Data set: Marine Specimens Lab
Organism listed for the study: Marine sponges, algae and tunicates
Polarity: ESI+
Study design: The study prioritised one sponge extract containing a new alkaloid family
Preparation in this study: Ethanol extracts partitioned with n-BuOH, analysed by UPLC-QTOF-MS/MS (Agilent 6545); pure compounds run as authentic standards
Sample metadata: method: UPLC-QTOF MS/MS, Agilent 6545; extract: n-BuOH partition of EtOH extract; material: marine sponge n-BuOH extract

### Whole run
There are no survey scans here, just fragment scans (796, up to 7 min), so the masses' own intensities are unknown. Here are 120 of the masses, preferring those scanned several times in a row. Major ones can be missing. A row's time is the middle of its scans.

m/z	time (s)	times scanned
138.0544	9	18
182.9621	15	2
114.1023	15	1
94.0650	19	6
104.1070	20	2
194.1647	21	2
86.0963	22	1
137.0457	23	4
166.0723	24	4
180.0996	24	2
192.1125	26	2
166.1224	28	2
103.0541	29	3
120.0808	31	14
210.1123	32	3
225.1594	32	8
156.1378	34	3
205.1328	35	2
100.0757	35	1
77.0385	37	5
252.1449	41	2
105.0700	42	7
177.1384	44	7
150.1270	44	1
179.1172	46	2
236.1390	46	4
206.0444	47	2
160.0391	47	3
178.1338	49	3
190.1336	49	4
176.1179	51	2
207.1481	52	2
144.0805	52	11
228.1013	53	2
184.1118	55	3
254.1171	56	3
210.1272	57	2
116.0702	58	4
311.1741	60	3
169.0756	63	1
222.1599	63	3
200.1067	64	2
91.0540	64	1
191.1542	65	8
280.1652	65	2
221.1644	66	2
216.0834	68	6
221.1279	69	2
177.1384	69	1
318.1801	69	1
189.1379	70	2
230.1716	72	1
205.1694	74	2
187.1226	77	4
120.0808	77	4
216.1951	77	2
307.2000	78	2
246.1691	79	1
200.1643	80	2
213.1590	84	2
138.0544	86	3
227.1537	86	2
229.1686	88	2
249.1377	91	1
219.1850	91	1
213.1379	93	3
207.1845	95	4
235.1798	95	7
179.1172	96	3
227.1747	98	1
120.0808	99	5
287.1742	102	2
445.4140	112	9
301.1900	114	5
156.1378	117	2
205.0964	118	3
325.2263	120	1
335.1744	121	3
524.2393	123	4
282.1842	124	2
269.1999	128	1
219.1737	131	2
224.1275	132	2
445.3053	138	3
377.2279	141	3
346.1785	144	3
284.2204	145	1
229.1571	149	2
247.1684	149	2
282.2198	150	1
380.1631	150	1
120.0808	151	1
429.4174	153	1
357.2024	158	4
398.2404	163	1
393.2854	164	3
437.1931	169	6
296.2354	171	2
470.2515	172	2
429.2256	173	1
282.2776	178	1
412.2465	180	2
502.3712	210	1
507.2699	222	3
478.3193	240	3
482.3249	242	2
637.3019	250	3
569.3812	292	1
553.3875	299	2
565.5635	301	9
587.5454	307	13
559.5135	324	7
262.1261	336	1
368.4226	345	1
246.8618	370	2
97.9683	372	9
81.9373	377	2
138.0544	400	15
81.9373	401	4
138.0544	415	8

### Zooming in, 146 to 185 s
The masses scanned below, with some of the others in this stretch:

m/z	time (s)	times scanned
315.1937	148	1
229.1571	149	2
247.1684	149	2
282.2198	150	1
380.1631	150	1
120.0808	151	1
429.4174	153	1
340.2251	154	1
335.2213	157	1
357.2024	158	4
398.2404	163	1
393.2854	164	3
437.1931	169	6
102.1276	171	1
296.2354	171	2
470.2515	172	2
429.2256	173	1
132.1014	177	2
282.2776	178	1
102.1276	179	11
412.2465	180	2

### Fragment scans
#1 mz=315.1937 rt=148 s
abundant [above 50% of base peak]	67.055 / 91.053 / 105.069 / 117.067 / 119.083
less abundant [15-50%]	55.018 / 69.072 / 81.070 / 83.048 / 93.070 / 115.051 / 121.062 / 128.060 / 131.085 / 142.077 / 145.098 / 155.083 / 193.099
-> Likely formula C20H26O3 ([M+H]+, ion C20H27O3+). Some main peaks are unassigned, so the spectrum may be mixed.

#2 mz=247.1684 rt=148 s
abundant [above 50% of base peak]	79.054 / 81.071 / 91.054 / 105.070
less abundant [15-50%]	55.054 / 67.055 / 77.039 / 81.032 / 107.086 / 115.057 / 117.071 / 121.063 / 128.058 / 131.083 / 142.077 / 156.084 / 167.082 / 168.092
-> Likely formula C16H22O2 ([M+H]+, ion C16H23O2+).
Ranked candidates for C16H22O2 [M+H]+: 1-[4-(1-hydroxycyclohexyl)buta-1,3-diynyl]cyclohexan-1-ol, OC1(C#CC#CC2(O)CCCCC2)CCCCC1: 0.26; something else: 0.74

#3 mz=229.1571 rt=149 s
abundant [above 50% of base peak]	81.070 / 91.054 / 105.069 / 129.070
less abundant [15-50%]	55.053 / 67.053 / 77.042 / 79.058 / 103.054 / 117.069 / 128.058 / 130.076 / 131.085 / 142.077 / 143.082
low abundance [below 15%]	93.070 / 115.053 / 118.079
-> Ion formula probably C16H21O+.

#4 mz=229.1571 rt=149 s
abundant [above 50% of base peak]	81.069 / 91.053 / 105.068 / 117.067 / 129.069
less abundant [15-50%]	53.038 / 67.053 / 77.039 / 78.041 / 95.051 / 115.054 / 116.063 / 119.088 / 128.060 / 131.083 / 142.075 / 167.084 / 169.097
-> The ion is C16H21O+.

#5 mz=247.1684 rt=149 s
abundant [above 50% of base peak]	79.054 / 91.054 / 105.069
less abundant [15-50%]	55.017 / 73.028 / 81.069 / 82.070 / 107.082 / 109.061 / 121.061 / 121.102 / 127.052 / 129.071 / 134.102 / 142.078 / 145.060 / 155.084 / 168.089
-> The ion is C16H23O2+.

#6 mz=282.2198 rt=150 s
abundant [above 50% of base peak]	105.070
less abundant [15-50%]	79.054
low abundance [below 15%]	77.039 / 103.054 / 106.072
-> The ion is C20H28N+.

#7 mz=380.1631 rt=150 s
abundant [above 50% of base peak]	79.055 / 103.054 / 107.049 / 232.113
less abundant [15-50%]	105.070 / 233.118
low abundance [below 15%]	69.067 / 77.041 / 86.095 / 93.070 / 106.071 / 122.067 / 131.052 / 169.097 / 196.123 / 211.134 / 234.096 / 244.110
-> The ion is C26H22NO2+.
Ranked candidates for C26H22NO2 [M]+: O=C(O)C(Cc1ccccc1)[n+]1cc(-c2ccccc2)cc(-c2ccccc2)c1 (in silico): 0.07; O=C(O)C(Cc1ccccc1)[n+]1c(-c2ccccc2)cccc1-c1ccccc1 (in silico): 0.05; something else: 0.88

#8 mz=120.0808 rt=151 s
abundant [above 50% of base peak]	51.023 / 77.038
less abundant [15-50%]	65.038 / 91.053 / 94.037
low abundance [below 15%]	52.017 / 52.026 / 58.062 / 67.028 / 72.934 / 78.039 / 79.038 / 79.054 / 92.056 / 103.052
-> The ion is C8H10N+. Likely class: Benzene and substituted derivatives.

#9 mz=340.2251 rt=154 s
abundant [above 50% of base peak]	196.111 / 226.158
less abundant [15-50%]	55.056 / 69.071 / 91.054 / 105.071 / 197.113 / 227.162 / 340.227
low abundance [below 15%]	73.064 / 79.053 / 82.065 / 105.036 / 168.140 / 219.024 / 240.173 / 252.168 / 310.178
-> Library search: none. No confident formula. Fragments with one fitting formula: 105.071 C8H9+, 82.065 C5H8N+, 69.071 C5H9+.

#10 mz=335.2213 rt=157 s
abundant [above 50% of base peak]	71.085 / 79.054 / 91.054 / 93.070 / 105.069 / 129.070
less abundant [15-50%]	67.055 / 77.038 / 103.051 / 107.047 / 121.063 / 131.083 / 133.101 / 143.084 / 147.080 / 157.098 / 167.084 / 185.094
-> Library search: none. No confident formula. Fragments with one fitting formula: 129.070 C10H9+, 93.070 C7H9+, 79.054 C6H7+, 71.085 C5H11+, 67.055 C5H7+.

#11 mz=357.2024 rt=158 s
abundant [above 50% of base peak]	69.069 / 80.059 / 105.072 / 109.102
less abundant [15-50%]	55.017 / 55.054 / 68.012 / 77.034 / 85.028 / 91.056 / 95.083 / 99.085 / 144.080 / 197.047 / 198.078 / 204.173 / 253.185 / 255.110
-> Ion formula probably C20H30NaO4+. Some main peaks are unassigned, so the spectrum may be mixed.

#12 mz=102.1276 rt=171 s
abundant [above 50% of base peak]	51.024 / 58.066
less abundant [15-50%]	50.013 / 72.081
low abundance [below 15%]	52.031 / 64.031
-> Likely Triethylamine, CCN(CC)CC (C6H15N, [M+H]+). Likely class: Organonitrogen compounds.
Ranked candidates for C6H15N [M+H]+: Triethylamine, CCN(CC)CC: 0.74; something else: 0.26

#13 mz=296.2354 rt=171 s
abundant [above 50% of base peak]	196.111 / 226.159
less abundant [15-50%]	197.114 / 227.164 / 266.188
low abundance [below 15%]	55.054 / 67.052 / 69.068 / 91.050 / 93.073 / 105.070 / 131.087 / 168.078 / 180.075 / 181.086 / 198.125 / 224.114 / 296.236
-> Likely formula C21H29N ([M+H]+, ion C21H30N+). Likely class: Pyridines and derivatives.
Ranked candidates: 2-(4-ethylphenyl)-5-octylpyridine, CCCCCCCCc1ccc(-c2ccc(CC)cc2)nc1 as [M+H]+: 0.15; 2,6-diethyl-4-(4-methylphenyl)-1-pentan-3-ylpyridin-1-ium, CCc1cc(-c2ccc(C)cc2)cc(CC)[n+]1C(CC)CC as [M]+: 0.08; Cc1ccccc1-c1cc(CC(C)C)c(CC(C)C)c[n+]1C as [M]+: 0.04; something else: 0.73

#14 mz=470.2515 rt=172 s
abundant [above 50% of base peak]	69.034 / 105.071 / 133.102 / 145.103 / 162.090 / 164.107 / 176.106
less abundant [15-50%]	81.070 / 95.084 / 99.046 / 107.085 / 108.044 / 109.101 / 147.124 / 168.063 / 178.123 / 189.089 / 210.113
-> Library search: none. No confident formula. Fragments with one fitting formula: 147.124 C5H15N4O+, 133.102 C10H13+, 109.101 C8H13+, 105.071 C8H9+, 81.070 C6H9+.

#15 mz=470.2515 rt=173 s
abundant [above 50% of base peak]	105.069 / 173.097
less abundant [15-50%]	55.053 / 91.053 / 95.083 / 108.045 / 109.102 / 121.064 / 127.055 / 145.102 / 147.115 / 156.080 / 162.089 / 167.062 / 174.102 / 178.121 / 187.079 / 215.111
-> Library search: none. No confident formula. Fragments with one fitting formula: 145.102 C11H13+, 109.102 C8H13+, 55.053 C4H7+.

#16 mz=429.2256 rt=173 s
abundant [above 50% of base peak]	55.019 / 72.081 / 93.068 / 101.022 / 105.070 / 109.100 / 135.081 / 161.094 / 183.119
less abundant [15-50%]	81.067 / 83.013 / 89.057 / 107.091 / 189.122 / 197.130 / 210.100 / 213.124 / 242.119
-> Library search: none. No confident formula. Fragments with one fitting formula: 135.081 C9H11O+, 105.070 C8H9+, 83.013 C4H3O2+, 72.081 C4H10N+.

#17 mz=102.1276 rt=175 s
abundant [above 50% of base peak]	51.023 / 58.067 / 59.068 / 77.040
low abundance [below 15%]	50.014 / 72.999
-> The ion is C6H16N+. This scan alone may not settle the call. Some main peaks are unassigned, so the spectrum may be mixed.

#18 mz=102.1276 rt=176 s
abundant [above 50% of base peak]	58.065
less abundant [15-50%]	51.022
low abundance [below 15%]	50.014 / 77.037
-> Likely Triethylamine, CCN(CC)CC (C6H15N, [M+H]+). Likely class: Organonitrogen compounds.
Ranked candidates for C6H15N [M+H]+: Triethylamine, CCN(CC)CC: 0.76; something else: 0.24

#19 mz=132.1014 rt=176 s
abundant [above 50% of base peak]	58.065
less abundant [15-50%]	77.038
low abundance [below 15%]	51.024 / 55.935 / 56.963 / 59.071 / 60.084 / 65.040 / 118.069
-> The ion is C6H14NO2+. This scan alone may not settle the call.
Ranked candidates: Alanine betaine, CC(C(=O)[O-])[N+](C)(C)C as [M+H]+: 0.26; (2-methoxy-2-oxoethyl)-trimethylazanium, COC(=O)C[N+](C)(C)C as [M]+: 0.05; Beta-alanine betaine, C[N+](C)(C)CCC(=O)[O-] as [M+H]+: 0.04; (3-hydroxy-2-oxopropyl)-trimethylazanium, C[N+](C)(C)CC(=O)CO as [M]+: 0.03; something else: 0.62

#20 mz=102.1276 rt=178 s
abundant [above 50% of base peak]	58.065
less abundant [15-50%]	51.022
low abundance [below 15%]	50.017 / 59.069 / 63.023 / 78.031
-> Likely Triethylamine, CCN(CC)CC (C6H15N, [M+H]+). Likely class: Organonitrogen compounds.
Ranked candidates for C6H15N [M+H]+: Triethylamine, CCN(CC)CC: 0.76; something else: 0.24

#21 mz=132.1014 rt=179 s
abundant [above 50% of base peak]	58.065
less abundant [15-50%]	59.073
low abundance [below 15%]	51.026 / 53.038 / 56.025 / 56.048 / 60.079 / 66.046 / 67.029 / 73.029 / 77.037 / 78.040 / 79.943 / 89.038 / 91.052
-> [M+H]+ of C6H13NO2; probably Beta-alanine betaine, C[N+](C)(C)CCC(=O)[O-] or a near isomer. Likely class: Organonitrogen compounds.

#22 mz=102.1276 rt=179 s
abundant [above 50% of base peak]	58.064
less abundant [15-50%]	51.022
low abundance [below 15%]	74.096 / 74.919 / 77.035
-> Likely Triethylamine, CCN(CC)CC (C6H15N, [M+H]+). Likely class: Organonitrogen compounds.
Ranked candidates for C6H15N [M+H]+: Triethylamine, CCN(CC)CC: 0.76; something else: 0.24

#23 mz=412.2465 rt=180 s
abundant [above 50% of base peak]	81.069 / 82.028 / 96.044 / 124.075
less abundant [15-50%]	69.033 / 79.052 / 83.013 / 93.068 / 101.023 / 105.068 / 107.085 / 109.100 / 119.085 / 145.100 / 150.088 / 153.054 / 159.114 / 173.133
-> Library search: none. No confident formula. Fragments with one fitting formula: 173.133 C13H17+, 119.085 C9H11+, 101.023 C4H5O3+, 83.013 C4H3O2+.

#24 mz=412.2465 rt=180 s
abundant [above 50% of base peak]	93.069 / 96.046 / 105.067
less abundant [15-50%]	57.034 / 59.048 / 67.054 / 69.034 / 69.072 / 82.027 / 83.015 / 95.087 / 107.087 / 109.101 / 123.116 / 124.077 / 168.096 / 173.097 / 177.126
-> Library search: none. No confident formula. Fragments with one fitting formula: 107.087 C8H11+, 96.046 C5H6NO+, 95.087 C7H11+, 59.048 C3H7O+, 57.034 C3H5O+.

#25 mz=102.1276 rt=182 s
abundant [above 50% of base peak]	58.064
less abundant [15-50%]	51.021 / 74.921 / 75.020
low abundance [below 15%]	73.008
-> Likely formula C6H15N ([M+H]+, ion C6H16N+). Likely class: Organonitrogen compounds.
Ranked candidates for C6H15N [M+H]+: Triethylamine, CCN(CC)CC: 0.25; 1,3-Dimethylbutylamine, CC(C)CC(C)N: 0.12; N,N-dimethylbutylamine, CCCCN(C)C: 0.08; hexylamine, CCCCCCN: 0.07; something else: 0.48

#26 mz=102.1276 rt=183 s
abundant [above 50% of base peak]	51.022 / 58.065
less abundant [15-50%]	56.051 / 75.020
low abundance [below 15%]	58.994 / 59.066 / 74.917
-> Likely Triethylamine, CCN(CC)CC (C6H15N, [M+H]+).

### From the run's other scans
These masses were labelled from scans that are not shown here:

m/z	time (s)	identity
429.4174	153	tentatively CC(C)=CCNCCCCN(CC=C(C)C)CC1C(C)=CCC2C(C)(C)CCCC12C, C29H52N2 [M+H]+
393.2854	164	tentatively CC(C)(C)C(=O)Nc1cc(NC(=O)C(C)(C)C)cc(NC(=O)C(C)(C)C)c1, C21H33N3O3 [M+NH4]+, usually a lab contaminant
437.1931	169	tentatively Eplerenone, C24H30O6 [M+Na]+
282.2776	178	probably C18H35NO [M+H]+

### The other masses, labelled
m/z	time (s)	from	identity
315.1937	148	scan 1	probably C20H26O3 [M+H]+ (the spectrum may be mixed)
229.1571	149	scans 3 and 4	tentatively C16H21O+
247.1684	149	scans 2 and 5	probably C16H22O2 [M+H]+
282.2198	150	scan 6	C20H28N+
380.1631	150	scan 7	C26H22NO2+
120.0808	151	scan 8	C8H10N+
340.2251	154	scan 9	no label
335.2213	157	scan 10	no label
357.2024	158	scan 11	tentatively C20H30NaO4+ (the spectrum may be mixed)
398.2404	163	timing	probably [M+Na]+ of the molecule that gives 393.2854 (C21H33N3O3), usually a lab contaminant
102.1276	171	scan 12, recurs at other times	likely Triethylamine, C6H15N [M+H]+, usually a lab contaminant (perhaps background, or a peak's tail)
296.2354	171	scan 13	probably C21H29N [M+H]+
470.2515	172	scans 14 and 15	no label
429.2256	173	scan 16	no label
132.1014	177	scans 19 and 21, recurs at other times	likely Beta-alanine betaine or an isomer, C6H13NO2 [M+H]+ (perhaps background, or a peak's tail)
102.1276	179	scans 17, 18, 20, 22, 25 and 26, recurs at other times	likely Triethylamine, C6H15N [M+H]+, usually a lab contaminant (perhaps background, or a peak's tail)
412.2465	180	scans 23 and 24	no label

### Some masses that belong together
- At 164 s, 2 masses probably come from one molecule, tentatively CC(C)(C)C(=O)Nc1cc(NC(=O)C(C)(C)C)cc(NC(=O)C(C)(C)C)c1 (C21H33N3O3), usually a lab contaminant: 393.2854 [M+NH4]+ and 398.2404 [M+Na]+.